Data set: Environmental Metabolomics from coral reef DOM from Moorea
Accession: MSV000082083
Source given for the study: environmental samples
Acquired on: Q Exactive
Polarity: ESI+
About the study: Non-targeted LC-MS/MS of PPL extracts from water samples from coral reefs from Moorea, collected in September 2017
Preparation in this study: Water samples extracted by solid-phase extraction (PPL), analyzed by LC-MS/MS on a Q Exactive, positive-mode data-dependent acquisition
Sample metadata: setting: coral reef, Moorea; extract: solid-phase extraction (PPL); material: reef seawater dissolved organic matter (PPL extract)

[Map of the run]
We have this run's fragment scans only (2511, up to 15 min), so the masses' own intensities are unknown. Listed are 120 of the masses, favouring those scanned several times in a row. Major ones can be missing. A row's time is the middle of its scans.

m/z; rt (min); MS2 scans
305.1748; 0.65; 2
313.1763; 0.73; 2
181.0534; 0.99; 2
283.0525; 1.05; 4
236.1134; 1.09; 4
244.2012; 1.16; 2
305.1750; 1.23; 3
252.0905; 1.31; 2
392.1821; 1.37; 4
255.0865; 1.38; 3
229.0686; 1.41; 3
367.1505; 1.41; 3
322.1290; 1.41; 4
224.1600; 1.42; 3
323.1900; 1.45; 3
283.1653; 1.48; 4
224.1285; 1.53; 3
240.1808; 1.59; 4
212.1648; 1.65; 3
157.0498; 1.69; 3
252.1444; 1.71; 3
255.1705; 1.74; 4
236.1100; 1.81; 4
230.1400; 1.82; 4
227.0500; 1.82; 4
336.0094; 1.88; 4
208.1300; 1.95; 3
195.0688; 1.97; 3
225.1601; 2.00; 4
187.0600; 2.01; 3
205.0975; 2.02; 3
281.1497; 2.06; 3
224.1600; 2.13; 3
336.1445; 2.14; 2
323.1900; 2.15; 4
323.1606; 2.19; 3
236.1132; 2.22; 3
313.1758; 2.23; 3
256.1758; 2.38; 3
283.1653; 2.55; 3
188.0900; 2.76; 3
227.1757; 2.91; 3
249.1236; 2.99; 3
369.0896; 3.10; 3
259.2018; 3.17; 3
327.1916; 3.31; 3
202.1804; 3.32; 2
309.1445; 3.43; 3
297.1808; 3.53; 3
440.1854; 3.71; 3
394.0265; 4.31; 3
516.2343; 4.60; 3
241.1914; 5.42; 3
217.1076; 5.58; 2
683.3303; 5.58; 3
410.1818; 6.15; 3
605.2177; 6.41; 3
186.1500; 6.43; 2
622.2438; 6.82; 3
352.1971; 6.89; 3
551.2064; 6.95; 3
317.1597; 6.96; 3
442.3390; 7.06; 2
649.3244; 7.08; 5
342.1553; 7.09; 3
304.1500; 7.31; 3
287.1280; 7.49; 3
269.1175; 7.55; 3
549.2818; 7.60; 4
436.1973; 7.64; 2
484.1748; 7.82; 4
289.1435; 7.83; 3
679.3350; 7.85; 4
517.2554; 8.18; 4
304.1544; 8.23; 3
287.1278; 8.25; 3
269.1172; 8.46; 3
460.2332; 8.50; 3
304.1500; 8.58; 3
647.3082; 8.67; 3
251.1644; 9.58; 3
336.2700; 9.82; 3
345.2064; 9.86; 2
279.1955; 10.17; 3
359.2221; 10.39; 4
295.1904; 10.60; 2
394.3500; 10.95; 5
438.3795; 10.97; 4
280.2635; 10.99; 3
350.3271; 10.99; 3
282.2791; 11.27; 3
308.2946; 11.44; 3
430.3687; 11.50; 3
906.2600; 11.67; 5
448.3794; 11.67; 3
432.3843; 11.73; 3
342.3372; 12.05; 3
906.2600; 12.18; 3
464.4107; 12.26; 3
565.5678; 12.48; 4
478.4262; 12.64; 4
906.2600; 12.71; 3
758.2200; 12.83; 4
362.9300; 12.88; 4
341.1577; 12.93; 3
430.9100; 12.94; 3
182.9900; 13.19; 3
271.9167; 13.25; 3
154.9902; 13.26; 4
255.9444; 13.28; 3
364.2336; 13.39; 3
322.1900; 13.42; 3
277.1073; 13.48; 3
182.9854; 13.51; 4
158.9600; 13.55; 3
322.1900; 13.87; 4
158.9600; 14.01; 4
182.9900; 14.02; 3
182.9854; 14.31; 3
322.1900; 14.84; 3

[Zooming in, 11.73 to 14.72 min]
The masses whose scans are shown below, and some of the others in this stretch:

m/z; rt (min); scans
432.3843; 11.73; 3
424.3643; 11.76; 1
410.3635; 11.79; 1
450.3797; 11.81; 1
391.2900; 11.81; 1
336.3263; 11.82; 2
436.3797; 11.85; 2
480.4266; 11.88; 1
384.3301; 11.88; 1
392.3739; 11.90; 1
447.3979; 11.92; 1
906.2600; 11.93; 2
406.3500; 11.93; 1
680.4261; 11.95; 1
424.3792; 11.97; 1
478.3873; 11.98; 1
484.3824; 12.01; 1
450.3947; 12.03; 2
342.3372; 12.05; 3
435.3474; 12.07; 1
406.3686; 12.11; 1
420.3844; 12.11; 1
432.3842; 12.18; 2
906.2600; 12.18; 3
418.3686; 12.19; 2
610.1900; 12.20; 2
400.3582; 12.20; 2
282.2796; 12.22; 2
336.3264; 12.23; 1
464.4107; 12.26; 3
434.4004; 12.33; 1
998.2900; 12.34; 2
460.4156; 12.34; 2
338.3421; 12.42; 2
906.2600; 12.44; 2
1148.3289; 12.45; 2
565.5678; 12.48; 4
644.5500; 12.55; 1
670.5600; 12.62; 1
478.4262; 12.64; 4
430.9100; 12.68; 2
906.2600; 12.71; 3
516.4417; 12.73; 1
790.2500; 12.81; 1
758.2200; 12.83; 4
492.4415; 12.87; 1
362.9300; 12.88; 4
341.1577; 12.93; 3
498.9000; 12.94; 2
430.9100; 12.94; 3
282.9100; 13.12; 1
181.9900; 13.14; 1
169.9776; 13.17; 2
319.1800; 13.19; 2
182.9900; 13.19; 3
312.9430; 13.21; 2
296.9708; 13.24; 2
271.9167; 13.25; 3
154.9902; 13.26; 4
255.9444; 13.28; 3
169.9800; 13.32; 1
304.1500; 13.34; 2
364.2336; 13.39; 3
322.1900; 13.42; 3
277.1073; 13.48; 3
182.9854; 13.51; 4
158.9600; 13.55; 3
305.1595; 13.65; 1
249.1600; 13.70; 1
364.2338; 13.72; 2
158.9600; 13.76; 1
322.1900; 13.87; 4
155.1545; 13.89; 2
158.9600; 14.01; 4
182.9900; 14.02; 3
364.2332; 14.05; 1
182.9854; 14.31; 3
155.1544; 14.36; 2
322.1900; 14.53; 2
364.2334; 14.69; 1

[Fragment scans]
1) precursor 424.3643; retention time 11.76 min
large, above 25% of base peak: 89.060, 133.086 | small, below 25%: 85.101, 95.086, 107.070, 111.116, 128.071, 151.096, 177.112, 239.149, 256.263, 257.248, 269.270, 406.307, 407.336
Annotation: Likely Laureth-5, CCCCCCCCCCCCOCCOCCOCCOCCOCCO or a close isomer (C22H46O6, [M+NH4]+). Class: Organooxygen compounds.
Peaks: 407.336 C22H47O6+ (NH3 lost); 239.149 C10H23O6+; 85.101 C6H13+

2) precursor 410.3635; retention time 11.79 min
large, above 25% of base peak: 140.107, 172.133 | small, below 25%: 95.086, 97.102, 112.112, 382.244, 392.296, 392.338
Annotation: Ion C25H48NO3+, likely [M+H]+ of C25H47NO3; structure open.
Peaks: 172.133 C9H18NO2+; 140.107 C8H14NO+; 97.102 C7H13+; 95.086 C7H11+

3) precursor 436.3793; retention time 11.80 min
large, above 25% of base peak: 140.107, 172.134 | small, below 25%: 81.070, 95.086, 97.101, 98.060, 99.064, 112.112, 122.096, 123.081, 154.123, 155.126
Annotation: Ion C27H50NO3+, likely [M+H]+ of C27H49NO3; structure open.
Peaks: 172.134 C9H18NO2+; 154.123 C9H16NO+; 140.107 C8H14NO+; 123.081 C8H11O+; 97.101 C7H13+; 95.086 C7H11+

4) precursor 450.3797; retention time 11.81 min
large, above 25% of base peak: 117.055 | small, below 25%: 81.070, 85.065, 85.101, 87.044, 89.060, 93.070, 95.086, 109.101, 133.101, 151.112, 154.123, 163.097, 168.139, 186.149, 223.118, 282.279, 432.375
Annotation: [M+NH4]+ of C24H48O6; a weak lead is methyl 2-[2-[2-(2-pentadecoxyethoxy)ethoxy]ethoxy]acetate, CCCCCCCCCCCCCCCOCCOCCOCCOCC(=O)OC or something close to it.
Peaks: 223.118 C9H19O6+; 186.149 C10H20NO2+; 168.139 C10H18NO+; 163.097 C7H15O4+; 154.123 C9H16NO+; 151.112 C10H15O+; 117.055 C5H9O3+; 109.101 C8H13+; 95.086 C7H11+; 93.070 C7H9+; 87.044 C4H7O2+; 85.101 C6H13+; 85.065 C5H9O+; 81.070 C6H9+

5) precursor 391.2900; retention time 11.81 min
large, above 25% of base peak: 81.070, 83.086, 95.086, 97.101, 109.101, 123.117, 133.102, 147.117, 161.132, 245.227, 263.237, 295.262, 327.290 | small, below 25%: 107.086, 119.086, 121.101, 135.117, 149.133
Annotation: Small ions: 161.132 C12H17+, 149.133 C11H17+, 147.117 C11H15+, 135.117 C10H15+, 133.102 C10H13+, 123.117 C9H15+, 121.101 C9H13+, 119.086 C9H11+, 109.101 C8H13+, 107.086 C8H11+, 97.101 C7H13+, 95.086 C7H11+, 83.086 C6H11+, 81.070 C6H9+.

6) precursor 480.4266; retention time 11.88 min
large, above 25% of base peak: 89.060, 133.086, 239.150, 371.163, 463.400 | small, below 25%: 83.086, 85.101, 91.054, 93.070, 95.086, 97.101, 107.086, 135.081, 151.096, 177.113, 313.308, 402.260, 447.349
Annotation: [M+NH4]+ of C26H54O6; a weak lead is 2-[2-[2-[2-(2-hexadecoxyethoxy)ethoxy]ethoxy]ethoxy]ethanol, CCCCCCCCCCCCCCCCOCCOCCOCCOCCOCCO or something close to it. Class: Organooxygen compounds.
Peaks: 463.400 C26H55O6+ (NH3 lost); 239.150 C10H23O6+; 151.096 C6H15O4+; 135.081 C9H11O+; 107.086 C8H11+; 97.101 C7H13+; 95.086 C7H11+; 93.070 C7H9+; 85.101 C6H13+; 83.086 C6H11+

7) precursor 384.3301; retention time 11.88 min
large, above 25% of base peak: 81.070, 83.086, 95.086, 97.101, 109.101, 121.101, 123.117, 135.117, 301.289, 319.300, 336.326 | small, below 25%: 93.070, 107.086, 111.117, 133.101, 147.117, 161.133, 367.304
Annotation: Ion C23H46NOS+, likely [M+H]+ of C23H45NOS; structure open.
Peaks: 367.304 C23H43OS+ (NH3 lost); 336.326 C22H42NO+ (CH4S lost); 319.300 C22H39O+; 301.289 C22H37+; 161.133 C12H17+; 147.117 C11H15+; 135.117 C10H15+; 133.101 C10H13+; 123.117 C9H15+; 121.101 C9H13+; 111.117 C8H15+; 109.101 C8H13+; 107.086 C8H11+; 97.101 C7H13+; 95.086 C7H11+; 93.070 C7H9+; 83.086 C6H11+; 81.070 C6H9+

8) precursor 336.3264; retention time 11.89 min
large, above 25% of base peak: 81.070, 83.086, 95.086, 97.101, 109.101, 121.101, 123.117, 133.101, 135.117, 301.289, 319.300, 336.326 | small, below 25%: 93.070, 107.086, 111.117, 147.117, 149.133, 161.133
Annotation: The ion is C22H42NO+.
Peaks: 336.326 C22H42NO+ precursor; 319.300 C22H39O+ (NH3 lost); 301.289 C22H37+ (H2O + NH3 lost); 161.133 C12H17+; 149.133 C11H17+; 147.117 C11H15+; 135.117 C10H15+; 133.101 C10H13+; 123.117 C9H15+; 121.101 C9H13+; 111.117 C8H15+; 109.101 C8H13+; 107.086 C8H11+; 97.101 C7H13+; 95.086 C7H11+; 93.070 C7H9+; 83.086 C6H11+; 81.070 C6H9+

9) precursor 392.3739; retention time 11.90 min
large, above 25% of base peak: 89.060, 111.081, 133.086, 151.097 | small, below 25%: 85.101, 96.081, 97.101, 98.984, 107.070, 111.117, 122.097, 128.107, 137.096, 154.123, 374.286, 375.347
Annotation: [M+NH4]+ of C22H46O4; a weak lead is 2-[2-(2-hexadecoxyethoxy)ethoxy]ethanol, CCCCCCCCCCCCCCCCOCCOCCOCCO or something close to it. Class: Organooxygen compounds.
Peaks: 375.347 C22H47O4+ (NH3 lost); 151.097 C6H15O4+; 137.096 C9H13O+; 111.081 C7H11O+; 107.070 C4H11O3+; 97.101 C7H13+; 85.101 C6H13+

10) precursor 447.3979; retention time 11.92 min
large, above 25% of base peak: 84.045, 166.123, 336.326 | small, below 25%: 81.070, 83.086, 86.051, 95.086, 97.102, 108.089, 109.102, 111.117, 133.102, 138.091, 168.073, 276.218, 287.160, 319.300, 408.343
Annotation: Small ions: 166.123 C10H16NO+, 138.091 C8H12NO+, 109.102 C8H13+, 97.102 C7H13+, 95.086 C7H11+, 84.045 C4H6NO+. Commonly read as 84.045 (glutamate or glutamine fragment), though other structures fit.

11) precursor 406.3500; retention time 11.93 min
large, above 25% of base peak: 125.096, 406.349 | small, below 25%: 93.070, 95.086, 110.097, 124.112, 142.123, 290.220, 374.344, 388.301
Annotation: Small ions: 142.123 C8H16NO+, 125.096 C8H13O+, 110.097 C7H12N+, 93.070 C7H9+.

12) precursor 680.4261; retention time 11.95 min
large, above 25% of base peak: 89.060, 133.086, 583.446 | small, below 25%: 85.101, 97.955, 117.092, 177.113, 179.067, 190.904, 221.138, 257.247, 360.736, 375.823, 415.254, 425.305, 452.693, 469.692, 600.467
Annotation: [M+NH4]+ of C30H62O13S; a weak lead is CCCCCCCCCCCCOCCOCCOCCOCCOCCOCCOCCOCCOCCOS(=O)(=O)O or something close to it. Class: Organic sulfuric acids and derivatives.
Peaks: 415.254 C18H39O10+; 257.247 C16H33O2+; 221.138 C10H21O5+; 177.113 C8H17O4+; 133.086 C6H13O3+; 117.092 C6H13O2+; 89.060 C4H9O2+; 85.101 C6H13+

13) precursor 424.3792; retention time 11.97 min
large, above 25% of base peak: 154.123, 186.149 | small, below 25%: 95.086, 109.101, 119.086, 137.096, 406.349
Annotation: Ion C26H50NO3+, likely [M+H]+ of C26H49NO3; structure open.
Peaks: 186.149 C10H20NO2+; 154.123 C9H16NO+; 109.101 C8H13+

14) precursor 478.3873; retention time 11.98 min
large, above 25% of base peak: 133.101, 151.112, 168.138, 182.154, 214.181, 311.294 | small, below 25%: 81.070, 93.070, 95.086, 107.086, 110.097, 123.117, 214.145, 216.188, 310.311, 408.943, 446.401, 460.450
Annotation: Small ions: 168.138 C10H18NO+, 151.112 C10H15O+, 133.101 C10H13+, 123.117 C9H15+, 110.097 C7H12N+, 107.086 C8H11+, 95.086 C7H11+, 93.070 C7H9+, 81.070 C6H9+.

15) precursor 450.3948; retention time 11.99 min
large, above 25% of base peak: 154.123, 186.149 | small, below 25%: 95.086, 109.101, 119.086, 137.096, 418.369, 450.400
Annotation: The ion is C28H52NO3+. Class: Fatty Acyls.
Peaks: 450.400 C28H52NO3+ precursor; 186.149 C10H20NO2+; 154.123 C9H16NO+; 137.096 C9H13O+; 109.101 C8H13+

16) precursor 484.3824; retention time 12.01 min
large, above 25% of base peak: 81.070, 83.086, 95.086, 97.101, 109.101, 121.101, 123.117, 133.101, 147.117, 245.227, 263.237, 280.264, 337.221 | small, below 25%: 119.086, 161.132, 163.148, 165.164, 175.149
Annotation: Small ions: 165.164 C12H21+, 163.148 C12H19+, 161.132 C12H17+, 147.117 C11H15+, 133.101 C10H13+, 123.117 C9H15+, 121.101 C9H13+, 119.086 C9H11+, 109.101 C8H13+, 97.101 C7H13+, 95.086 C7H11+, 83.086 C6H11+, 81.070 C6H9+. Candidate ion formulas, none certain: C28H54NO3S+, score 0.47.

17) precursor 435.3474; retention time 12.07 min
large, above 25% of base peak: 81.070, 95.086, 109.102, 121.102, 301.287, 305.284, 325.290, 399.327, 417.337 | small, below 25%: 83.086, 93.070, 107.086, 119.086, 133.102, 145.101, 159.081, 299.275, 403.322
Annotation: The ion is C27H47O4+.
Peaks: 417.337 C27H45O3+ (H2O lost); 403.322 C26H43O3+ (CH4O lost); 399.327 C27H43O2+ (2 H2O lost); 325.290 C24H37+; 305.284 C21H37O+; 299.275 C22H35+; 159.081 C11H11O+; 145.101 C11H13+; 133.102 C10H13+; 121.102 C9H13+; 119.086 C9H11+; 109.102 C8H13+; 107.086 C8H11+; 95.086 C7H11+; 93.070 C7H9+; 83.086 C6H11+; 81.070 C6H9+

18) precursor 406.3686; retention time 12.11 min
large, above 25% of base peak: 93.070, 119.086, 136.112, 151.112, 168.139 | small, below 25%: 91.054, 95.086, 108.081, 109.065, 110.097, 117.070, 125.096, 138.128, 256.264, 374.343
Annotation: The ion is C26H48NO2+.
Peaks: 374.343 C25H44NO+ (CH4O lost); 256.264 C16H34NO+; 168.139 C10H18NO+; 151.112 C10H15O+; 136.112 C9H14N+; 125.096 C8H13O+; 119.086 C9H11+; 110.097 C7H12N+; 95.086 C7H11+; 93.070 C7H9+; 91.054 C7H7+

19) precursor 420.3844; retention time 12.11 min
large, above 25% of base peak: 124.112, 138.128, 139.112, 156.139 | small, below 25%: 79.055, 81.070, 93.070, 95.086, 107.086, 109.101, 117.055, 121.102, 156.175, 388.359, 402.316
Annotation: The ion is C27H50NO2+.
Peaks: 388.359 C26H46NO+ (CH4O lost); 156.175 C10H22N+; 156.139 C9H18NO+; 139.112 C9H15O+; 138.128 C9H16N+; 124.112 C8H14N+; 107.086 C8H11+; 95.086 C7H11+; 93.070 C7H9+; 81.070 C6H9+; 79.055 C6H7+

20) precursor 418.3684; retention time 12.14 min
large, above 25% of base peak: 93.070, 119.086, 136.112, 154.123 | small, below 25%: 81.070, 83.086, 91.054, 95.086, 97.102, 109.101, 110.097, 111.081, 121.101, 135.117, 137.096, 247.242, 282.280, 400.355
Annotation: Tentative composition C27H48NO2+.
Peaks: 282.280 C18H36NO+; 154.123 C9H16NO+; 137.096 C9H13O+; 136.112 C9H14N+; 119.086 C9H11+; 111.081 C7H11O+; 110.097 C7H12N+; 109.101 C8H13+; 95.086 C7H11+; 93.070 C7H9+; 91.054 C7H7+; 83.086 C6H11+; 81.070 C6H9+

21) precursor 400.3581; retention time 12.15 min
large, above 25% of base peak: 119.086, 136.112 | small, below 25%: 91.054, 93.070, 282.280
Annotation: The ion is C27H46NO+.
Peaks: 136.112 C9H14N+; 119.086 C9H11+; 93.070 C7H9+; 91.054 C7H7+

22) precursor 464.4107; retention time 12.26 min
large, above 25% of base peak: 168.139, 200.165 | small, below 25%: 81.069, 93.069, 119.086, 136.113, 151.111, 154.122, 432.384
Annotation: The ion is C29H54NO3+.
Peaks: 432.384 C28H50NO2+ (CH4O lost); 200.165 C11H22NO2+; 168.139 C10H18NO+; 136.113 C9H14N+; 119.086 C9H11+

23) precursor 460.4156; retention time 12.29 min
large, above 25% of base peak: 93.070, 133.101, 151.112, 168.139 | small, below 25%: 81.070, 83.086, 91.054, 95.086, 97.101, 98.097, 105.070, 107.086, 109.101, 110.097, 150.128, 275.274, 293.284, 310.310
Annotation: The ion is C30H54NO2+.
Peaks: 310.310 C20H40NO+; 293.284 C20H37O+; 168.139 C10H18NO+; 151.112 C10H15O+; 150.128 C10H16N+; 133.101 C10H13+; 110.097 C7H12N+; 105.070 C8H9+; 95.086 C7H11+; 93.070 C7H9+; 91.054 C7H7+; 81.070 C6H9+

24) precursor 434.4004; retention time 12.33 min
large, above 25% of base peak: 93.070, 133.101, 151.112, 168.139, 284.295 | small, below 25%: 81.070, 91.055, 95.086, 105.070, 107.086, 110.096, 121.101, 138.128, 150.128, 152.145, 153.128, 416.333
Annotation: Ion C28H52NO2+, likely [M+H]+ of C28H51NO2; structure open.
Peaks: 284.295 C18H38NO+; 168.139 C10H18NO+; 153.128 C10H17O+; 151.112 C10H15O+; 150.128 C10H16N+; 138.128 C9H16N+; 133.101 C10H13+; 121.101 C9H13+; 110.096 C7H12N+; 107.086 C8H11+; 105.070 C8H9+; 95.086 C7H11+; 93.070 C7H9+; 91.055 C7H7+; 81.070 C6H9+

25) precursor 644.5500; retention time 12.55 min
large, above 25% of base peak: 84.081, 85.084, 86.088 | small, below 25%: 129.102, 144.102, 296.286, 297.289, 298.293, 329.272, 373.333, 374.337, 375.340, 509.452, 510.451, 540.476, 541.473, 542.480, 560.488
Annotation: Small ions: 144.102 C7H14NO2+, 84.081 C5H10N+. Commonly read as 84.081 (lysine or pipecolate immonium), though other structures fit.

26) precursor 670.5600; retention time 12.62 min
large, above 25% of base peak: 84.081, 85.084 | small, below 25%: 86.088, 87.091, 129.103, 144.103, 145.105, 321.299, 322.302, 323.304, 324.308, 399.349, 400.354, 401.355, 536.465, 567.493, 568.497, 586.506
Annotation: Small ions: 144.103 C7H14NO2+, 129.103 C6H13N2O+, 84.081 C5H10N+. Commonly read as 84.081 (lysine or pipecolate immonium), though other structures fit.

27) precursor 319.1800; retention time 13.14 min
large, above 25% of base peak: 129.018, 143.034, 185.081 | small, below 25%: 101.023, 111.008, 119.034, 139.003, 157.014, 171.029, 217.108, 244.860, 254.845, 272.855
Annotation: Small ions: 101.023 C4H5O3+.

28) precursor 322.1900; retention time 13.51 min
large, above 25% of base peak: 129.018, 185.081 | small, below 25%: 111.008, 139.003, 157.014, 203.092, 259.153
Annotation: Not annotated.

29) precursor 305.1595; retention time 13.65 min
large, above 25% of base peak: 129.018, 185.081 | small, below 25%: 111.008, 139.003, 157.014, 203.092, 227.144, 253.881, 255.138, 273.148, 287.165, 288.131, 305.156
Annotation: [M+H]+ of C14H24O7; a weak lead is 5-butoxy-3-butoxycarbonyl-3-hydroxy-5-oxopentanoic acid, CCCCOC(=O)CC(O)(CC(=O)O)C(=O)OCCCC or something close to it.
Possible structures for C14H24O7 [M+H]+ (probability): 5-butoxy-3-butoxycarbonyl-3-hydroxy-5-oxopentanoic acid, CCCCOC(=O)CC(O)(CC(=O)O)C(=O)OCCCC: 0.19; 1,3-Dibutyl citrate, CCCCOC(=O)CC(O)(CC(=O)OCCCC)C(=O)O: 0.19; CCCCOC(=O)CC(O)(CC(=O)OCC)C(=O)OCC: 0.03; other: 0.59
Peaks: 185.081 C9H13O4+; 157.014 C6H5O5+; 129.018 C5H5O4+

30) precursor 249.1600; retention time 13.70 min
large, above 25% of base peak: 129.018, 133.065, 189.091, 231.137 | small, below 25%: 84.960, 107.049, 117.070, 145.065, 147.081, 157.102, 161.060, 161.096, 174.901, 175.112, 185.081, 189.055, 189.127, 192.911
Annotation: Small ions: 157.102 C12H13+, 117.070 C9H9+, 107.049 C7H7O+.

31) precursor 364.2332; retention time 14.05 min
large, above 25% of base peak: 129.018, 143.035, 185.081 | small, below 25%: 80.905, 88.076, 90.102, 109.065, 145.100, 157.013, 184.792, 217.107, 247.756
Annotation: [M+NH4]+ of C17H30O7; a weak lead is CCCCOC(=O)CC(O)(CC(=O)OCCC)C(=O)OCCCC or something close to it.
Possible structures for C17H30O7 [M+NH4]+ (probability): CCCCOC(=O)CC(O)(CC(=O)OCCC)C(=O)OCCCC: 0.41; CCCCOC(=O)CC(O)(CC(=O)OCCCC)C(=O)OCCC (in silico): 0.04; CCCCOC(=O)CC(CC(=O)OC)(OCCCC)C(=O)OCC: 0.04; other: 0.51
Peaks: 217.107 C10H17O5+; 185.081 C9H13O4+; 157.013 C6H5O5+; 145.100 C11H13+; 143.035 C6H7O4+; 129.018 C5H5O4+; 109.065 C7H9O+

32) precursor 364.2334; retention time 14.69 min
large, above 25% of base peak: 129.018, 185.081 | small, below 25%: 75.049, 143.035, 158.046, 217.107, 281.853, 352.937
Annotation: [M+NH4]+ of C17H30O7; a weak lead is CCCCOC(=O)CC(O)(CC(=O)OCCC)C(=O)OCCCC or something close to it.
Possible structures for C17H30O7 [M+NH4]+ (probability): CCCCOC(=O)CC(O)(CC(=O)OCCC)C(=O)OCCCC: 0.41; CCCCOC(=O)CC(O)(CC(=O)OCCCC)C(=O)OCCC (in silico): 0.04; CCCCOC(=O)CC(CC(=O)OC)(OCCCC)C(=O)OCC: 0.04; other: 0.51
Peaks: 217.107 C10H17O5+; 185.081 C9H13O4+; 158.046 C6H8NO4+; 143.035 C6H7O4+; 129.018 C5H5O4+

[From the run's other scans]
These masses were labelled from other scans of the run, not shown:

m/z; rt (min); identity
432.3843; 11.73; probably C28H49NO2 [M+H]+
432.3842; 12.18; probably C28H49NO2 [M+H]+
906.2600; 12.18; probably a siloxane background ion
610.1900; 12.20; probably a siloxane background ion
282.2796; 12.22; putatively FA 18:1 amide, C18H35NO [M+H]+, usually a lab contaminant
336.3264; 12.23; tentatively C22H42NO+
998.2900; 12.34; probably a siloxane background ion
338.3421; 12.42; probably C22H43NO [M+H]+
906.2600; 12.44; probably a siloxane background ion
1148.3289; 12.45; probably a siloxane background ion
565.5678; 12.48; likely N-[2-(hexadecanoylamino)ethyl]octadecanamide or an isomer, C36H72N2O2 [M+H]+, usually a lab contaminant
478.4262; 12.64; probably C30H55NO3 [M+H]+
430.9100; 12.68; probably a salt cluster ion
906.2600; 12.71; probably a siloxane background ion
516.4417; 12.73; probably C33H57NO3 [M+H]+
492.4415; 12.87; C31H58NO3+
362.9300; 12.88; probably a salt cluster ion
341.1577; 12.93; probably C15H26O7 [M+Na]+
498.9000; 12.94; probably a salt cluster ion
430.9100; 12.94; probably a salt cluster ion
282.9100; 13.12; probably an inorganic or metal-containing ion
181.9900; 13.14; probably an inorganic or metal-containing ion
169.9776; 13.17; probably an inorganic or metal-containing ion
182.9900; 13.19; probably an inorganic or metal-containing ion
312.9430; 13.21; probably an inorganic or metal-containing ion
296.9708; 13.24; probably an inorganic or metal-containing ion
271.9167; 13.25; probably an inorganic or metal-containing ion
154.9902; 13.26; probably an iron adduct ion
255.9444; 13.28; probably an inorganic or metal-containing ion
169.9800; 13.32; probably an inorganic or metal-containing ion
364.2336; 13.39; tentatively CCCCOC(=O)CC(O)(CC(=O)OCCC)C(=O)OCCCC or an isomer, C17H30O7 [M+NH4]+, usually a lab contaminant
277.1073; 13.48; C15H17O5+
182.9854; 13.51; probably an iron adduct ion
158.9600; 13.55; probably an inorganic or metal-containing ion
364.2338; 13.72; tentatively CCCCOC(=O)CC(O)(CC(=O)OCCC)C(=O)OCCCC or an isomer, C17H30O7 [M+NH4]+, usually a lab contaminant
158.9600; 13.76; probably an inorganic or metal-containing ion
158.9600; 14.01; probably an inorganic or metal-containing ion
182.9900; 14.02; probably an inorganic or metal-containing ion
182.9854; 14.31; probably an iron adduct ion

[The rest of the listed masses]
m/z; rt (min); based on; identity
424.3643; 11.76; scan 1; likely Laureth-5 or an isomer, C22H46O6 [M+NH4]+, usually a lab contaminant
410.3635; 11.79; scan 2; probably C25H47NO3 [M+H]+
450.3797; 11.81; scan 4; tentatively methyl 2-[2-[2-(2-pentadecoxyethoxy)ethoxy]ethoxy]acetate or an isomer, C24H48O6 [M+NH4]+, usually a lab contaminant
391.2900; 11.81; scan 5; unassigned
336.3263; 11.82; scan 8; C22H42NO+
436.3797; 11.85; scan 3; probably C27H49NO3 [M+H]+
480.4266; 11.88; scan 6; tentatively 2-[2-[2-[2-(2-hexadecoxyethoxy)ethoxy]ethoxy]ethoxy]ethanol or an isomer, C26H54O6 [M+NH4]+, usually a lab contaminant
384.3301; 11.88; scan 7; probably C23H45NOS [M+H]+
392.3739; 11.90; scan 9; tentatively 2-[2-(2-hexadecoxyethoxy)ethoxy]ethanol or an isomer, C22H46O4 [M+NH4]+, usually a lab contaminant
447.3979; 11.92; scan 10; unassigned
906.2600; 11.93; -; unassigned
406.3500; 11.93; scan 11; unassigned
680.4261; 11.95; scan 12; tentatively CCCCCCCCCCCCOCCOCCOCCOCCOCCOCCOCCOCCOCCOS(=O)(=O)O or an isomer, C30H62O13S [M+NH4]+, usually a lab contaminant
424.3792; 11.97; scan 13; probably C26H49NO3 [M+H]+
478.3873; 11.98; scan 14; unassigned
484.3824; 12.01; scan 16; unassigned
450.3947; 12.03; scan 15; C28H52NO3+
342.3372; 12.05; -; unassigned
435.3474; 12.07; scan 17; C27H47O4+
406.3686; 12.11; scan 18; C26H48NO2+
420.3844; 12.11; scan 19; C27H50NO2+
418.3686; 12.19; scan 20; tentatively C27H48NO2+
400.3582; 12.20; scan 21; C27H46NO+
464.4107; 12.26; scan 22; C29H54NO3+
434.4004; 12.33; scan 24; probably C28H51NO2 [M+H]+
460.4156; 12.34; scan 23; C30H54NO2+
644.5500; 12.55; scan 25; unassigned
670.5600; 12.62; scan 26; unassigned
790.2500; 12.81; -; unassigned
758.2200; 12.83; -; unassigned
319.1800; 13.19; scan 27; unassigned
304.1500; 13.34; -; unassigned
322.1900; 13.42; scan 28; unassigned
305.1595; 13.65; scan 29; tentatively 5-butoxy-3-butoxycarbonyl-3-hydroxy-5-oxopentanoic acid or an isomer, C14H24O7 [M+H]+
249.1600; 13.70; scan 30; unassigned
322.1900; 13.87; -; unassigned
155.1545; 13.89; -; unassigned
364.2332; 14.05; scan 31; tentatively CCCCOC(=O)CC(O)(CC(=O)OCCC)C(=O)OCCCC or an isomer, C17H30O7 [M+NH4]+, usually a lab contaminant
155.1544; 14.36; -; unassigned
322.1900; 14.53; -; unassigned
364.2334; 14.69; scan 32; tentatively CCCCOC(=O)CC(O)(CC(=O)OCCC)C(=O)OCCCC or an isomer, C17H30O7 [M+NH4]+, usually a lab contaminant